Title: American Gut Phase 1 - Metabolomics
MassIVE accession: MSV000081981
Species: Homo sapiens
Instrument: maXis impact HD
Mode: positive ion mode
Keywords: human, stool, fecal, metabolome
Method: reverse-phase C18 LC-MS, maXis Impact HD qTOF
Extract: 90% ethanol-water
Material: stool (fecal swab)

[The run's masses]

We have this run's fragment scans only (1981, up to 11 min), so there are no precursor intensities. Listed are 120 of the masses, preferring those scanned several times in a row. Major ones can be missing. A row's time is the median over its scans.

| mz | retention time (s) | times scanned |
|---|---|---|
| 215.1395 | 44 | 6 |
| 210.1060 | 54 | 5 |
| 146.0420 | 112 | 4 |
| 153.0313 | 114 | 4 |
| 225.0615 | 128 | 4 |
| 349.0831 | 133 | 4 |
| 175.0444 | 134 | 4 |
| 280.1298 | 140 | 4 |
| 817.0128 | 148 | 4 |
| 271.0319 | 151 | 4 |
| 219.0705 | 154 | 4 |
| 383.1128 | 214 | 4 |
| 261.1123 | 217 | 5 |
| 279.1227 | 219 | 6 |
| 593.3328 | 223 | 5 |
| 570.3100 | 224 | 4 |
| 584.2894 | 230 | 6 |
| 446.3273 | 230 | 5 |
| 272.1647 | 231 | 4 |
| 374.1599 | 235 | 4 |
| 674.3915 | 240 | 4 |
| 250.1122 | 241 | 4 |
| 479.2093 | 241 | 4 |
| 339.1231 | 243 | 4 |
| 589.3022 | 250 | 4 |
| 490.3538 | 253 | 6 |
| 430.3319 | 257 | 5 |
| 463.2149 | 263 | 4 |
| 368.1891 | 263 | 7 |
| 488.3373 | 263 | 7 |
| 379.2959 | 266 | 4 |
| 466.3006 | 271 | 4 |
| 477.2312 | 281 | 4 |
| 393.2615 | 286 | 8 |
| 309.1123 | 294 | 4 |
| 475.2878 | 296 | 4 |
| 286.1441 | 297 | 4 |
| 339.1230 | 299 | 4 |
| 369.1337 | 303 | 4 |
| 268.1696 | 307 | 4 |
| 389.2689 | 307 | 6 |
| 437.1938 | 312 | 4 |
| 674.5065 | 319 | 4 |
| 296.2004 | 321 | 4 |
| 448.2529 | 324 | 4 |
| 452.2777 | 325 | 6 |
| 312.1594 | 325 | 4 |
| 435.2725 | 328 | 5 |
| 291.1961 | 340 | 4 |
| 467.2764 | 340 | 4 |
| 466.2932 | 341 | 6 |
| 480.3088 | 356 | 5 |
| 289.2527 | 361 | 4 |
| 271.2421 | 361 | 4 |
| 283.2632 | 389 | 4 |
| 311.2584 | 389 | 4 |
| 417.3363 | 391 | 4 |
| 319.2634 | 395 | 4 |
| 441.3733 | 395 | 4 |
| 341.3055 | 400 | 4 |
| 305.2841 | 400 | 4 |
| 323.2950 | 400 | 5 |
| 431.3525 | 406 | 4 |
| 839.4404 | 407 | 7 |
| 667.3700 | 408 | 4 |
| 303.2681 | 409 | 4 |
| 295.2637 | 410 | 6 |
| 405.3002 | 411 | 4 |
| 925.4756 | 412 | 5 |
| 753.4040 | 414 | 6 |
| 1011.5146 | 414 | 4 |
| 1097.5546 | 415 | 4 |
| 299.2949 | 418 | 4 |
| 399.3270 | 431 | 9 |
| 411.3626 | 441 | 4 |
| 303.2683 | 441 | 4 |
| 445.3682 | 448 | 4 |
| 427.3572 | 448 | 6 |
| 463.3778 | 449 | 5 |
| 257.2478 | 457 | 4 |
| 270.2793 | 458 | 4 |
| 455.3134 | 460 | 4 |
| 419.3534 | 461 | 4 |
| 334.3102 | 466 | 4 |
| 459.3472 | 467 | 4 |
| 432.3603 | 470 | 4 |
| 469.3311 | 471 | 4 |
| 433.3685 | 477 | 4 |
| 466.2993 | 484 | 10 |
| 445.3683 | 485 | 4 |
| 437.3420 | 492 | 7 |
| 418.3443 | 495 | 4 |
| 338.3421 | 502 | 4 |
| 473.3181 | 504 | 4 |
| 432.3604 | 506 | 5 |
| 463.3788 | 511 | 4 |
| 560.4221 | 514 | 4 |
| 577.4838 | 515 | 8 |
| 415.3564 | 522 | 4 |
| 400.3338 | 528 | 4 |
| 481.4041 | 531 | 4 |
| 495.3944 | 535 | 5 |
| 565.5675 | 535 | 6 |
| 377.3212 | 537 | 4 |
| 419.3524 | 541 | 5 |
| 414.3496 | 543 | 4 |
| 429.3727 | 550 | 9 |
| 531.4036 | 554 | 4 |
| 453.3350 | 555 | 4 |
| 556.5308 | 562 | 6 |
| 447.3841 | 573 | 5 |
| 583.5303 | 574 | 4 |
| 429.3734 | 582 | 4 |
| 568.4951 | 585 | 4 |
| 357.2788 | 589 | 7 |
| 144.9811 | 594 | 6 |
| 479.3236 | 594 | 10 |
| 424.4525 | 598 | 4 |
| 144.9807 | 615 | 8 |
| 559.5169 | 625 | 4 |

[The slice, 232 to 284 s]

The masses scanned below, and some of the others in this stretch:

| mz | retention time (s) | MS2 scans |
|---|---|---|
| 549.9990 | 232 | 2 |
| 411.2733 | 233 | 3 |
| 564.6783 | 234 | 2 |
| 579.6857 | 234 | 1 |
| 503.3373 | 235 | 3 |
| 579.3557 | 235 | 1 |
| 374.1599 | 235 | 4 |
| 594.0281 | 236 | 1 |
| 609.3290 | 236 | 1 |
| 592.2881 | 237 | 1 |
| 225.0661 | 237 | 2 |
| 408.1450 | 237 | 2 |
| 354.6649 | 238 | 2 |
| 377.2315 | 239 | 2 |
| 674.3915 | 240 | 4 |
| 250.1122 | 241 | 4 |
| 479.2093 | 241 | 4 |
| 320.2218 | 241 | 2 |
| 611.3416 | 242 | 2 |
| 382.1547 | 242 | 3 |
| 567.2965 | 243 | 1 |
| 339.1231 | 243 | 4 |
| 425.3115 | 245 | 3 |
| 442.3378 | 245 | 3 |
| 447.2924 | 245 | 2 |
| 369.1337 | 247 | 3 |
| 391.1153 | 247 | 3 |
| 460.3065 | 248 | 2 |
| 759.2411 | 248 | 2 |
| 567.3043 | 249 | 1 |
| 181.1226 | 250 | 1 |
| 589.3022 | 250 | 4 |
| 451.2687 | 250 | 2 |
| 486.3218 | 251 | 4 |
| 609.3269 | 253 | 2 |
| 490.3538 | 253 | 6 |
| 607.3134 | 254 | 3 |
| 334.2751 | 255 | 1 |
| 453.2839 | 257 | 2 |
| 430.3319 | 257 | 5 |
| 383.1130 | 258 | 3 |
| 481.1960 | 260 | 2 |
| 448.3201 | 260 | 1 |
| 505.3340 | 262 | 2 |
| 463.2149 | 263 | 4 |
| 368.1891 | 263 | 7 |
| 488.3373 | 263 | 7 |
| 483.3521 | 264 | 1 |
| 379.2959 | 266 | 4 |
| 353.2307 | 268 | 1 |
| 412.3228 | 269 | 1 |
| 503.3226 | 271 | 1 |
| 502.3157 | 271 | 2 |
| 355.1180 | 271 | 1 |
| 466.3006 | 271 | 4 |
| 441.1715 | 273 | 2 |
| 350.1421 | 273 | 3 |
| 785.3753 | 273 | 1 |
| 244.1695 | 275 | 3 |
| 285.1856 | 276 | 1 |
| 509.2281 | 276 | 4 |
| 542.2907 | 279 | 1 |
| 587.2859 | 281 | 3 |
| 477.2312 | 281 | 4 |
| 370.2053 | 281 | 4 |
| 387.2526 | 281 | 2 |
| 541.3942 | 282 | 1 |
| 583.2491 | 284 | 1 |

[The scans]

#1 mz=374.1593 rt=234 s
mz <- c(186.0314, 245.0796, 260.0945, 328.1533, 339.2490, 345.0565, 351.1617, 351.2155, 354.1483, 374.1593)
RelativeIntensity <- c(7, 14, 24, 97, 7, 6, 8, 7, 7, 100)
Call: Assigned product ions: 328.1533 C19H22NO4+, 245.0796 C14H13O4+. C20H24NO6+; most likely C20H23NO6 as [M+H]+. No structure assigned.
Chance of each structure for C20H23NO6 [M+H]+: CCCCC(NC(=O)COc1ccc2c3c(c(=O)oc2c1)CCC3)C(=O)O (9%); CCC(C)C(NC(=O)COc1ccc2c3c(c(=O)oc2c1)CCC3)C(=O)O (7%); something else (84%)

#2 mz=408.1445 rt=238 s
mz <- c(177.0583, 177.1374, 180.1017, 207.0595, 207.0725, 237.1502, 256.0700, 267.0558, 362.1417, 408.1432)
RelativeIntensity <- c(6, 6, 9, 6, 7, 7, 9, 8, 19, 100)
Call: Unknown.

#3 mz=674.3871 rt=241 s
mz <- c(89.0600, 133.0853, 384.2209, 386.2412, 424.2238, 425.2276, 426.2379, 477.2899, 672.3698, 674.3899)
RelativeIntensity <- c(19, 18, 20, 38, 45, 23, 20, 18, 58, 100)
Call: By mass alone: 89.0600 C4H9O2+.

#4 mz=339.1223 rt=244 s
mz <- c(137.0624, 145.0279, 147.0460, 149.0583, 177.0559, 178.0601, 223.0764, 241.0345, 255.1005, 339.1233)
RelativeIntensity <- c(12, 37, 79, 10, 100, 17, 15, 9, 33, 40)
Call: Composition C20H19O5+; not identified further. This scan alone may not settle the call.

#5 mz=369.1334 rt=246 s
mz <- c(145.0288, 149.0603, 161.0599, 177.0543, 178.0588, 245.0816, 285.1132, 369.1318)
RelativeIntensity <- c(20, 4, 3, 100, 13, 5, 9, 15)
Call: Fragment formulas: 285.1132 C17H17O4+, 245.0816 C14H13O4+, 177.0543 C10H9O3+, 161.0599 C10H9O2+, 145.0288 C9H5O2+. C21H20O6, seen as [M+H]+. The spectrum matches curcumin, COc1cc(C=CC(=O)CC(=O)C=Cc2ccc(O)c(OC)c2)ccc1O (MSI level 2). The spectrum does not separate it from COc1cc(C=CC(=O)C=C(O)C=Cc2ccc(O)c(OC)c2)ccc1O. Class: Phenylpropanoids and polyketides / Diarylheptanoids.

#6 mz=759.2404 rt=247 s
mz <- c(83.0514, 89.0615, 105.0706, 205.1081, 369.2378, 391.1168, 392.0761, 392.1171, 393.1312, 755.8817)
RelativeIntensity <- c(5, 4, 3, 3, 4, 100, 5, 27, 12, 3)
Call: Comes out with scan 5, and the two masses fit one molecule, C21H20O6, as [M+H]+ there and [2M+Na]+ here. The ion is then C42H40NaO12+.

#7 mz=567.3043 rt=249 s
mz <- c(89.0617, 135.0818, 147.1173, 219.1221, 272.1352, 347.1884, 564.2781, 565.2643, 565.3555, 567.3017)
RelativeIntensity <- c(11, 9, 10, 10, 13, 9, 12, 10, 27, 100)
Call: By mass alone: 147.1173 C11H15+.

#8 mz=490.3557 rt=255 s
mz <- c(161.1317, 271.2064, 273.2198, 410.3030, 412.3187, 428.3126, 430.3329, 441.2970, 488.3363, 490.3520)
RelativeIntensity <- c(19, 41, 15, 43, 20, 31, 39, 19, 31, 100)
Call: Best ion formula, uncertain: C29H48NO5+. This scan alone may not settle the call.

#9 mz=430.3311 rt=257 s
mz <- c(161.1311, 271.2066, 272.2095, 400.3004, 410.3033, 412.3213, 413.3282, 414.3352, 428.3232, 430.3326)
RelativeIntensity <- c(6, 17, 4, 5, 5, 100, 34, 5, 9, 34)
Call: Peaks explained: 412.3213 C27H42NO2+, 271.2066 C19H27O+. C27H44NO3+; most likely C27H43NO3 as [M+H]+. No structure assigned. Likely class: Steroids and steroid derivatives.
Chance of each structure for C27H43NO3 [M+H]+: CC1CNC2C(C)C3C(CC4C5CCC6CC(=O)CCC6(C)C5CCC43C)OC2(O)C1 (in silico) (10%); CC1CNC2C(C)C3CCC4C5CCC6CC(O)CCC6(C)C5CC4(C)C3OC23OC13 (4%); CC1CNC2(OC3CC4C5CCC6CC(=O)CCC6(C)C5CCC4(C)C3C2C)C(O)C1 (in silico) (3%); something else (83%)

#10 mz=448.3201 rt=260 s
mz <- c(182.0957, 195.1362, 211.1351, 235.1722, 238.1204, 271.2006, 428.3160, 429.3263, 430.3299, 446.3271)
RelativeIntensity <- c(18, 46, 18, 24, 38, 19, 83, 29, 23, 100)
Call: Losses from the precursor: HF to 428.3160.

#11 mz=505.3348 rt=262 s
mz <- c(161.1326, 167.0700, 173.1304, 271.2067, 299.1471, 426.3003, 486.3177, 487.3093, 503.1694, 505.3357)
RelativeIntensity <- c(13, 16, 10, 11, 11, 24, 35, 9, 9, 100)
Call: Composition C24H50NaO9+; not identified further. This ion alone may not settle the call.

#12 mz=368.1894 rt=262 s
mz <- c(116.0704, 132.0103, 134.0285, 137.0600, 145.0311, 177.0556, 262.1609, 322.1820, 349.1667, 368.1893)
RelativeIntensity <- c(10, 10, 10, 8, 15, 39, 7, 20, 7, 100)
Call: C19H30NO4S+; most likely C19H29NO4S as [M+H]+. No structure assigned. This scan alone may not settle the call.

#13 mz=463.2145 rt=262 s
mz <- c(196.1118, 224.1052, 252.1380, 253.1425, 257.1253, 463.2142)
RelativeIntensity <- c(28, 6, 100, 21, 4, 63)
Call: [M+H]+ of C28H31ClN2O2; best candidate, uncertain: desmethyl loperamide, CNC(=O)C(CCN1CCC(O)(c2ccc(Cl)cc2)CC1)(c1ccccc1)c1ccccc1. This scan alone may not settle the call.
Chance of each structure for C28H31ClN2O2 [M+H]+: desmethyl loperamide, CNC(=O)C(CCN1CCC(O)(c2ccc(Cl)cc2)CC1)(c1ccccc1)c1ccccc1 (57%); something else (43%)

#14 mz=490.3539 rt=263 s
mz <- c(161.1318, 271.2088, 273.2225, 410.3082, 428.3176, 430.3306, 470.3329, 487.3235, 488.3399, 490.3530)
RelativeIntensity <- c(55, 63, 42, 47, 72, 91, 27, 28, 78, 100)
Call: Assigned ions: 430.3306 C27H44NO3+, 428.3176 C27H42NO3+, 410.3082 C27H40NO2+, 273.2225 C19H29O+, 161.1318 C12H17+. C29H48NO5+; most likely C29H47NO5 as [M+H]+. No structure assigned. Likely class: Steroids and steroid derivatives.

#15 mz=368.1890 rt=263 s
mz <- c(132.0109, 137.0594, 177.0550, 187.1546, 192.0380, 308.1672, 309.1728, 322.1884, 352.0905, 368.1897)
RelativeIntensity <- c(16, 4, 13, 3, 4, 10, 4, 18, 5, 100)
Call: C19H30NO4S+; most likely C19H29NO4S as [M+H]+. No structure assigned. This scan alone may not settle the call.

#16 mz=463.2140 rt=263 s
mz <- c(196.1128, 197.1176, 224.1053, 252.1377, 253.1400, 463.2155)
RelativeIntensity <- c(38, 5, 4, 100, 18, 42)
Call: [M+H]+ of C28H31ClN2O2; best candidate, uncertain: desmethyl loperamide, CNC(=O)C(CCN1CCC(O)(c2ccc(Cl)cc2)CC1)(c1ccccc1)c1ccccc1. This scan alone may not settle the call.
Chance of each structure for C28H31ClN2O2 [M+H]+: desmethyl loperamide, CNC(=O)C(CCN1CCC(O)(c2ccc(Cl)cc2)CC1)(c1ccccc1)c1ccccc1 (56%); something else (44%)

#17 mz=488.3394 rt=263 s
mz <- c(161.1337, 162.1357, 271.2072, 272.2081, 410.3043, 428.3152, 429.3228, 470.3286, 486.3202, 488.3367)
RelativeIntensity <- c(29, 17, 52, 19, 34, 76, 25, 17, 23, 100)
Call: Fragment formulas: 428.3152 C27H42NO3+, 410.3043 C27H40NO2+, 271.2072 C19H27O+, 161.1337 C12H17+. C29H46NO5+; most likely C29H45NO5 as [M+H]+. No structure assigned. Likely class: Steroids and steroid derivatives.

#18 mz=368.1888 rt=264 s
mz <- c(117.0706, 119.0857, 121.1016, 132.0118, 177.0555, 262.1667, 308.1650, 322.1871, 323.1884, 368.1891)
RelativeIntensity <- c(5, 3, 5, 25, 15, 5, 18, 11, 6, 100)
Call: Fragment formulas: 177.0555 C10H9O3+, 132.0118 C4H6NO2S+, 121.1016 C9H13+, 119.0857 C9H11+, 117.0706 C9H9+. C19H30NO4S+; most likely C19H29NO4S as [M+H]+. No structure assigned.

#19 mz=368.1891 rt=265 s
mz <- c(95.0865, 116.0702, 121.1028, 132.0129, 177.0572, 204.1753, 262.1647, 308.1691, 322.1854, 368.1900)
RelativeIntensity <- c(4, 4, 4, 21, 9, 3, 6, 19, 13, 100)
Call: Best ion formula, uncertain: C19H30NO4S+. This scan alone may not settle the call.

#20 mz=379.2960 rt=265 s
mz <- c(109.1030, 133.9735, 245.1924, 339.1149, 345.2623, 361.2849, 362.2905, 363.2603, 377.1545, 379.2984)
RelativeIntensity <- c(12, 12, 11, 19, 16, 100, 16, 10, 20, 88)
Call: Best ion formula, uncertain: C22H39N2O3+.

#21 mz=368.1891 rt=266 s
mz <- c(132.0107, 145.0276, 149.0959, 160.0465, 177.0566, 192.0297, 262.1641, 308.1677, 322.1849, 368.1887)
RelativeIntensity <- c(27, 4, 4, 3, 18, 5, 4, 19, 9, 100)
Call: Fragments: 322.1849 C18H28NO2S+, 308.1677 C17H26NO2S+, 262.1641 C16H24NS+, 192.0297 C9H6NO4+, 145.0276 C9H5O2+, 132.0107 C4H6NO2S+. Best ion formula, uncertain: C19H30NO4S+.

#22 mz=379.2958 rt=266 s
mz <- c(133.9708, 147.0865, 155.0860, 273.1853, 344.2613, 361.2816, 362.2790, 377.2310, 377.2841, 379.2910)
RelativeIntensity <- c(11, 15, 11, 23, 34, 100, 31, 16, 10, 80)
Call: By mass alone: 155.0860 C12H11+.

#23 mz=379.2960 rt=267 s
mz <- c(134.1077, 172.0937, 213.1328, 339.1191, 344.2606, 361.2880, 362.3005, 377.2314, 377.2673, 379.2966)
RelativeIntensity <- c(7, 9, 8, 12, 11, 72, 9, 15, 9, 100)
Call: Best ion formula, uncertain: C22H39N2O3+. This scan alone may not settle the call.

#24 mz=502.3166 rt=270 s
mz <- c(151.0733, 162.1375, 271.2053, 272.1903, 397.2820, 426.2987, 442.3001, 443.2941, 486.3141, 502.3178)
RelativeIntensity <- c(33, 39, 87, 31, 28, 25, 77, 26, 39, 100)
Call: Best ion formula, uncertain: C29H44NO6+. This scan alone may not settle the call. Some main peaks are unassigned, so the spectrum may be mixed.

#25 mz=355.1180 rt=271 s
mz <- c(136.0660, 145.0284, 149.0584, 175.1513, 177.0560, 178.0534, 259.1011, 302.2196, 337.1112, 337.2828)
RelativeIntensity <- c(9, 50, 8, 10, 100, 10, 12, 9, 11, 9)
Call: C20H19O6+; most likely C20H18O6 as [M+H]+. No structure assigned.

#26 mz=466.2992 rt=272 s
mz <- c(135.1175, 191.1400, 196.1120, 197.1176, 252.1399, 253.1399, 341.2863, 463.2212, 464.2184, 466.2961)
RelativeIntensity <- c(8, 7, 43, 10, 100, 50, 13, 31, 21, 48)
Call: Fragments: 252.1399 C17H18NO+, 196.1120 C14H14N+. Best ion formula, uncertain: C26H44NO4S+.
Chance of each structure for C26H45NO5S [M+H-H2O]+: Taurolithocholic acid, CC(CCC(=O)NCCS(=O)(=O)O)C1CCC2C3CCC4CC(O)CCC4(C)C3CCC12C (25%); something else (75%)

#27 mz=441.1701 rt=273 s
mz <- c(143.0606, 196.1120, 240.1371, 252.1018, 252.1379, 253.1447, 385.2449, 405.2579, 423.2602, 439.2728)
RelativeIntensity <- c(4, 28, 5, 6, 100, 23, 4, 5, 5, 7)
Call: Not annotated.

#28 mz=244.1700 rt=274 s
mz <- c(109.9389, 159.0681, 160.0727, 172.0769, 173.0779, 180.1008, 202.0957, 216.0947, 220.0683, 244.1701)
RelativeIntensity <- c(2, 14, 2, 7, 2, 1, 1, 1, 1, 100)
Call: Likely HHQ, CCCCCCCc1cc(=O)c2ccccc2[nH]1 (C16H21NO, [M+H]+). Likely class: Quinolines and derivatives. This scan alone may not settle the call.
Chance of each structure for C16H21NO [M+H]+: HHQ, CCCCCCCc1cc(=O)c2ccccc2[nH]1 (81%); something else (19%)

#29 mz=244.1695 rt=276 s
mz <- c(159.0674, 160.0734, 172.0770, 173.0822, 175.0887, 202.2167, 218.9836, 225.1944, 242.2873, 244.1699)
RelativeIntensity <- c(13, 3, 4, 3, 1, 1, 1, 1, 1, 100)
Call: C16H22NO+; most likely C16H21NO as [M+H]+. No structure assigned. This scan alone may not settle the call.
Chance of each structure for C16H21NO [M+H]+: HHQ, CCCCCCCc1cc(=O)c2ccccc2[nH]1 (9%); 2-(5-methylhexyl)-1H-quinolin-4-one, CC(C)CCCCc1cc(=O)c2ccccc2[nH]1 (3%); something else (88%)

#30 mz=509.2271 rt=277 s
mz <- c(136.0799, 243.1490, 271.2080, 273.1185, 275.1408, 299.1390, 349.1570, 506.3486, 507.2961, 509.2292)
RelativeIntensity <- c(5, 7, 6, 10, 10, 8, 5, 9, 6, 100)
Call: No confident match or formula.

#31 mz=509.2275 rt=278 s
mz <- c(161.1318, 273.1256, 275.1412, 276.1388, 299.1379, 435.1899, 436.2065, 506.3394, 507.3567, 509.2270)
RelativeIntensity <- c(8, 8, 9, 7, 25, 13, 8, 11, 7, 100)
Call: By mass alone: 161.1318 C12H17+.

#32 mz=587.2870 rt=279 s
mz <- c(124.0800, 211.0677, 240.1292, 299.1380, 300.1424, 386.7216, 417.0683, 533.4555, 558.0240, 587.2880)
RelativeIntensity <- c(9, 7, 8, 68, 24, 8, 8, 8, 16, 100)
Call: Best ion formula, uncertain: C33H39N4O6+. This scan alone may not settle the call.
Chance of each structure for C33H38N4O6 [M+H]+: CC=C1C(=Cc2[nH]c(C=c3[nH]c(=CC4=NC(=O)C(CC)=C4C)c(C)c3CCC(=O)O)c(CCC(=O)O)c2C)N=C(O)C1C (11%); C=Cc1c(CC2=NC(=O)C(CCC(=O)O)=C2C)[nH]c(Cc2[nH]c(CC3=NC(=O)C(CCC(=O)O)=C3C)c(C)c2CC)c1C (3%); C=CC1=C(C)C(Cc2[nH]c(Cc3[nH]c(C=C4NC(=O)C(C)C4C=C)c(C)c3CCC(=O)O)c(CCC(=O)O)c2C)=NC1=O (3%); something else (83%)

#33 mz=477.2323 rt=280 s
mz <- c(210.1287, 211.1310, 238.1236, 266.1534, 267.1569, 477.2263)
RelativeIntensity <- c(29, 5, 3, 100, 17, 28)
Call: Assigned ions: 266.1534 C18H20NO+, 238.1236 C16H16NO+, 210.1287 C15H16N+. Putatively Loperamide (C29H33ClN2O2, [M+H]+): CN(C)C(=O)C(CCN1CCC(O)(c2ccc(Cl)cc2)CC1)(c1ccccc1)c1ccccc1 Stereochemistry is not determined.

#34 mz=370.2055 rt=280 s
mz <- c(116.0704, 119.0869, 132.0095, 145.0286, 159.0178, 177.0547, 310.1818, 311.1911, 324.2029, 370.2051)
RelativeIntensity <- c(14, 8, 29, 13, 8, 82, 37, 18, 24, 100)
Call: Best ion formula, uncertain: C19H32NO4S+. This scan alone may not settle the call.

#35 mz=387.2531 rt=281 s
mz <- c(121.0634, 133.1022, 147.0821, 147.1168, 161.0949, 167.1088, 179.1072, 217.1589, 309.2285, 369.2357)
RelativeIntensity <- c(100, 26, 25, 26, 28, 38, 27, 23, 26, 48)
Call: Fragment formulas: 179.1072 C11H15O2+, 147.1168 C11H15+, 133.1022 C10H13+. Best ion formula, uncertain: C24H35O4+.

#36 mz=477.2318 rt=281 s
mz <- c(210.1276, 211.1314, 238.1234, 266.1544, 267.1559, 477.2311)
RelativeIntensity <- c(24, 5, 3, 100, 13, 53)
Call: Assigned ions: 266.1544 C18H20NO+, 238.1234 C16H16NO+, 210.1276 C15H16N+. Putatively Loperamide (C29H33ClN2O2, [M+H]+): CN(C)C(=O)C(CCN1CCC(O)(c2ccc(Cl)cc2)CC1)(c1ccccc1)c1ccccc1 Regioisomers cannot be ruled out by MS2.

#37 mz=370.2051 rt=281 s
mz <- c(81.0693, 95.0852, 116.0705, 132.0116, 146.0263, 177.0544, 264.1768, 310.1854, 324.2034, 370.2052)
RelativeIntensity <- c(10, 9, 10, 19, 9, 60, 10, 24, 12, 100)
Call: Best ion formula, uncertain: C19H32NO4S+.

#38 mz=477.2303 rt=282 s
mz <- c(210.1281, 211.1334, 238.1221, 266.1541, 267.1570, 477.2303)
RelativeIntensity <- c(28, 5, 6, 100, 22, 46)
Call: Peaks explained: 266.1541 C18H20NO+, 238.1221 C16H16NO+, 210.1281 C15H16N+. Level 2: Loperamide | C29H33ClN2O2 | [M+H]+ | CN(C)C(=O)C(CCN1CCC(O)(c2ccc(Cl)cc2)CC1)(c1ccccc1)c1ccccc1 Stereochemistry is not determined.

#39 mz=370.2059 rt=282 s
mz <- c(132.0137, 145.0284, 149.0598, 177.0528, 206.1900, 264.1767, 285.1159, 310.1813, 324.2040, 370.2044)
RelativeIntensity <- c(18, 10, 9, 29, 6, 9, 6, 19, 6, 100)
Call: Best ion formula, uncertain: C19H32NO4S+. This scan alone may not settle the call.

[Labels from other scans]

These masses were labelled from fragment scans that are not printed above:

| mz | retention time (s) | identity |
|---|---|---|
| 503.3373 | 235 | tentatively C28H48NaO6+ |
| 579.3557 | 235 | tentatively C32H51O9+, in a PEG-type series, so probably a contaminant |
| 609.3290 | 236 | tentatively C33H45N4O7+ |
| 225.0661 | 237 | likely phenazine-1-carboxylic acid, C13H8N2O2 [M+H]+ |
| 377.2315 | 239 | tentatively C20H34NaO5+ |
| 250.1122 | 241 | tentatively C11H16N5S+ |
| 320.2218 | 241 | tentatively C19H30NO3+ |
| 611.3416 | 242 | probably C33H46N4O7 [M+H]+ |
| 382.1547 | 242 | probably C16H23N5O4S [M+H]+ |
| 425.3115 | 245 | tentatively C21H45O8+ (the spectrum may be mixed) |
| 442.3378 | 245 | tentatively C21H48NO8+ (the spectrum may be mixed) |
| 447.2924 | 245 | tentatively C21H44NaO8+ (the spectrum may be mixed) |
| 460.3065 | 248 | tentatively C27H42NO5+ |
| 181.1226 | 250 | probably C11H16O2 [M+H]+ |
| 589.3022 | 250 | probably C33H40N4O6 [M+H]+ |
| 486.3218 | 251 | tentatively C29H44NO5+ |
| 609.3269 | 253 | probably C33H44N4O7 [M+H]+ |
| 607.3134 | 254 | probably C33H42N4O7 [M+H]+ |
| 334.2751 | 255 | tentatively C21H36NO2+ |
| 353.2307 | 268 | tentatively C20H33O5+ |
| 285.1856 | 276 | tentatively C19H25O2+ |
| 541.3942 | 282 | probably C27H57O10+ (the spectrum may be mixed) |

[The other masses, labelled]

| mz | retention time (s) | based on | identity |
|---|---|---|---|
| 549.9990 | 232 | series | probably a PEG-type polymer or detergent, in a series 44.026 Da apart in neutral mass |
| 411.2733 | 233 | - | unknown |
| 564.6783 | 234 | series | probably a PEG-type polymer or detergent, in a series 44.026 Da apart in neutral mass |
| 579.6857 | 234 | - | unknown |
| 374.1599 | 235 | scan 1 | probably C20H23NO6 [M+H]+ |
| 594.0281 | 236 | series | probably a PEG-type polymer or detergent, in a series 44.026 Da apart in neutral mass |
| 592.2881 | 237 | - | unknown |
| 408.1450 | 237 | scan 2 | unknown |
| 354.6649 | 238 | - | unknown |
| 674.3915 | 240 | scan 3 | unknown |
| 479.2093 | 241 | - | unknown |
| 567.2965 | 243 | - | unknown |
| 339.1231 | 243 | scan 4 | probably C20H19O5+ |
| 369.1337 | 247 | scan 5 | putatively curcumin or an isomer, C21H20O6 [M+H]+ |
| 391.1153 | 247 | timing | probably [M+Na]+ of the molecule that gives 369.1337 (putatively curcumin or an isomer) |
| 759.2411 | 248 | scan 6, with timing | probably [2M+Na]+ of the molecule that gives 369.1337 (putatively curcumin or an isomer) |
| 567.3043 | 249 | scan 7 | unknown |
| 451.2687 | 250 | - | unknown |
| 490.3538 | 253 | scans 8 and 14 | probably C29H47NO5 [M+H]+ |
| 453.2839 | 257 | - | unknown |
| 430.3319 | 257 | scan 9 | probably C27H43NO3 [M+H]+ |
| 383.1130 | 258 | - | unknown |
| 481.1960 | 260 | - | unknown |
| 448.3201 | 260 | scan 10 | unknown |
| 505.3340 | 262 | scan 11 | probably C24H50NaO9+ |
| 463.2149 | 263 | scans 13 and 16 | tentatively desmethyl loperamide, C28H31ClN2O2 [M+H]+ |
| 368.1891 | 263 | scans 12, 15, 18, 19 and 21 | probably C19H29NO4S [M+H]+ |
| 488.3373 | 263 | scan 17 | probably C29H45NO5 [M+H]+ |
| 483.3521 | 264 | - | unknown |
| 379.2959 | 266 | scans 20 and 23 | tentatively C22H39N2O3+ |
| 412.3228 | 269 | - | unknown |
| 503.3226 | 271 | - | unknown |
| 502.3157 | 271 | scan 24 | tentatively C29H44NO6+ (the spectrum may be mixed) |
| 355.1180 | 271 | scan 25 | probably C20H18O6 [M+H]+ |
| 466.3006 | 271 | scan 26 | tentatively C26H44NO4S+ |
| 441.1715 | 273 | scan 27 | unknown |
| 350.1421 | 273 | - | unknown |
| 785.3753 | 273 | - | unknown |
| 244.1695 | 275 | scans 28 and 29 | likely HHQ, C16H21NO [M+H]+ |
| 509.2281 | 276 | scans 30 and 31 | unknown |
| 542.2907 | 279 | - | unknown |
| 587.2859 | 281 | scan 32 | tentatively C33H39N4O6+ |
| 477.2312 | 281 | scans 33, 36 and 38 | putatively Loperamide, C29H33ClN2O2 [M+H]+ |
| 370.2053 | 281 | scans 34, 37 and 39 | tentatively C19H32NO4S+ |
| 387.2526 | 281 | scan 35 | tentatively C24H35O4+ |
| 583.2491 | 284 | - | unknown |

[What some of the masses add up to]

- At 247 s, 3 masses probably come from one molecule, putatively curcumin or an isomer (C21H20O6): 369.1337 [M+H]+, 391.1153 [M+Na]+ and 759.2411 [2M+Na]+.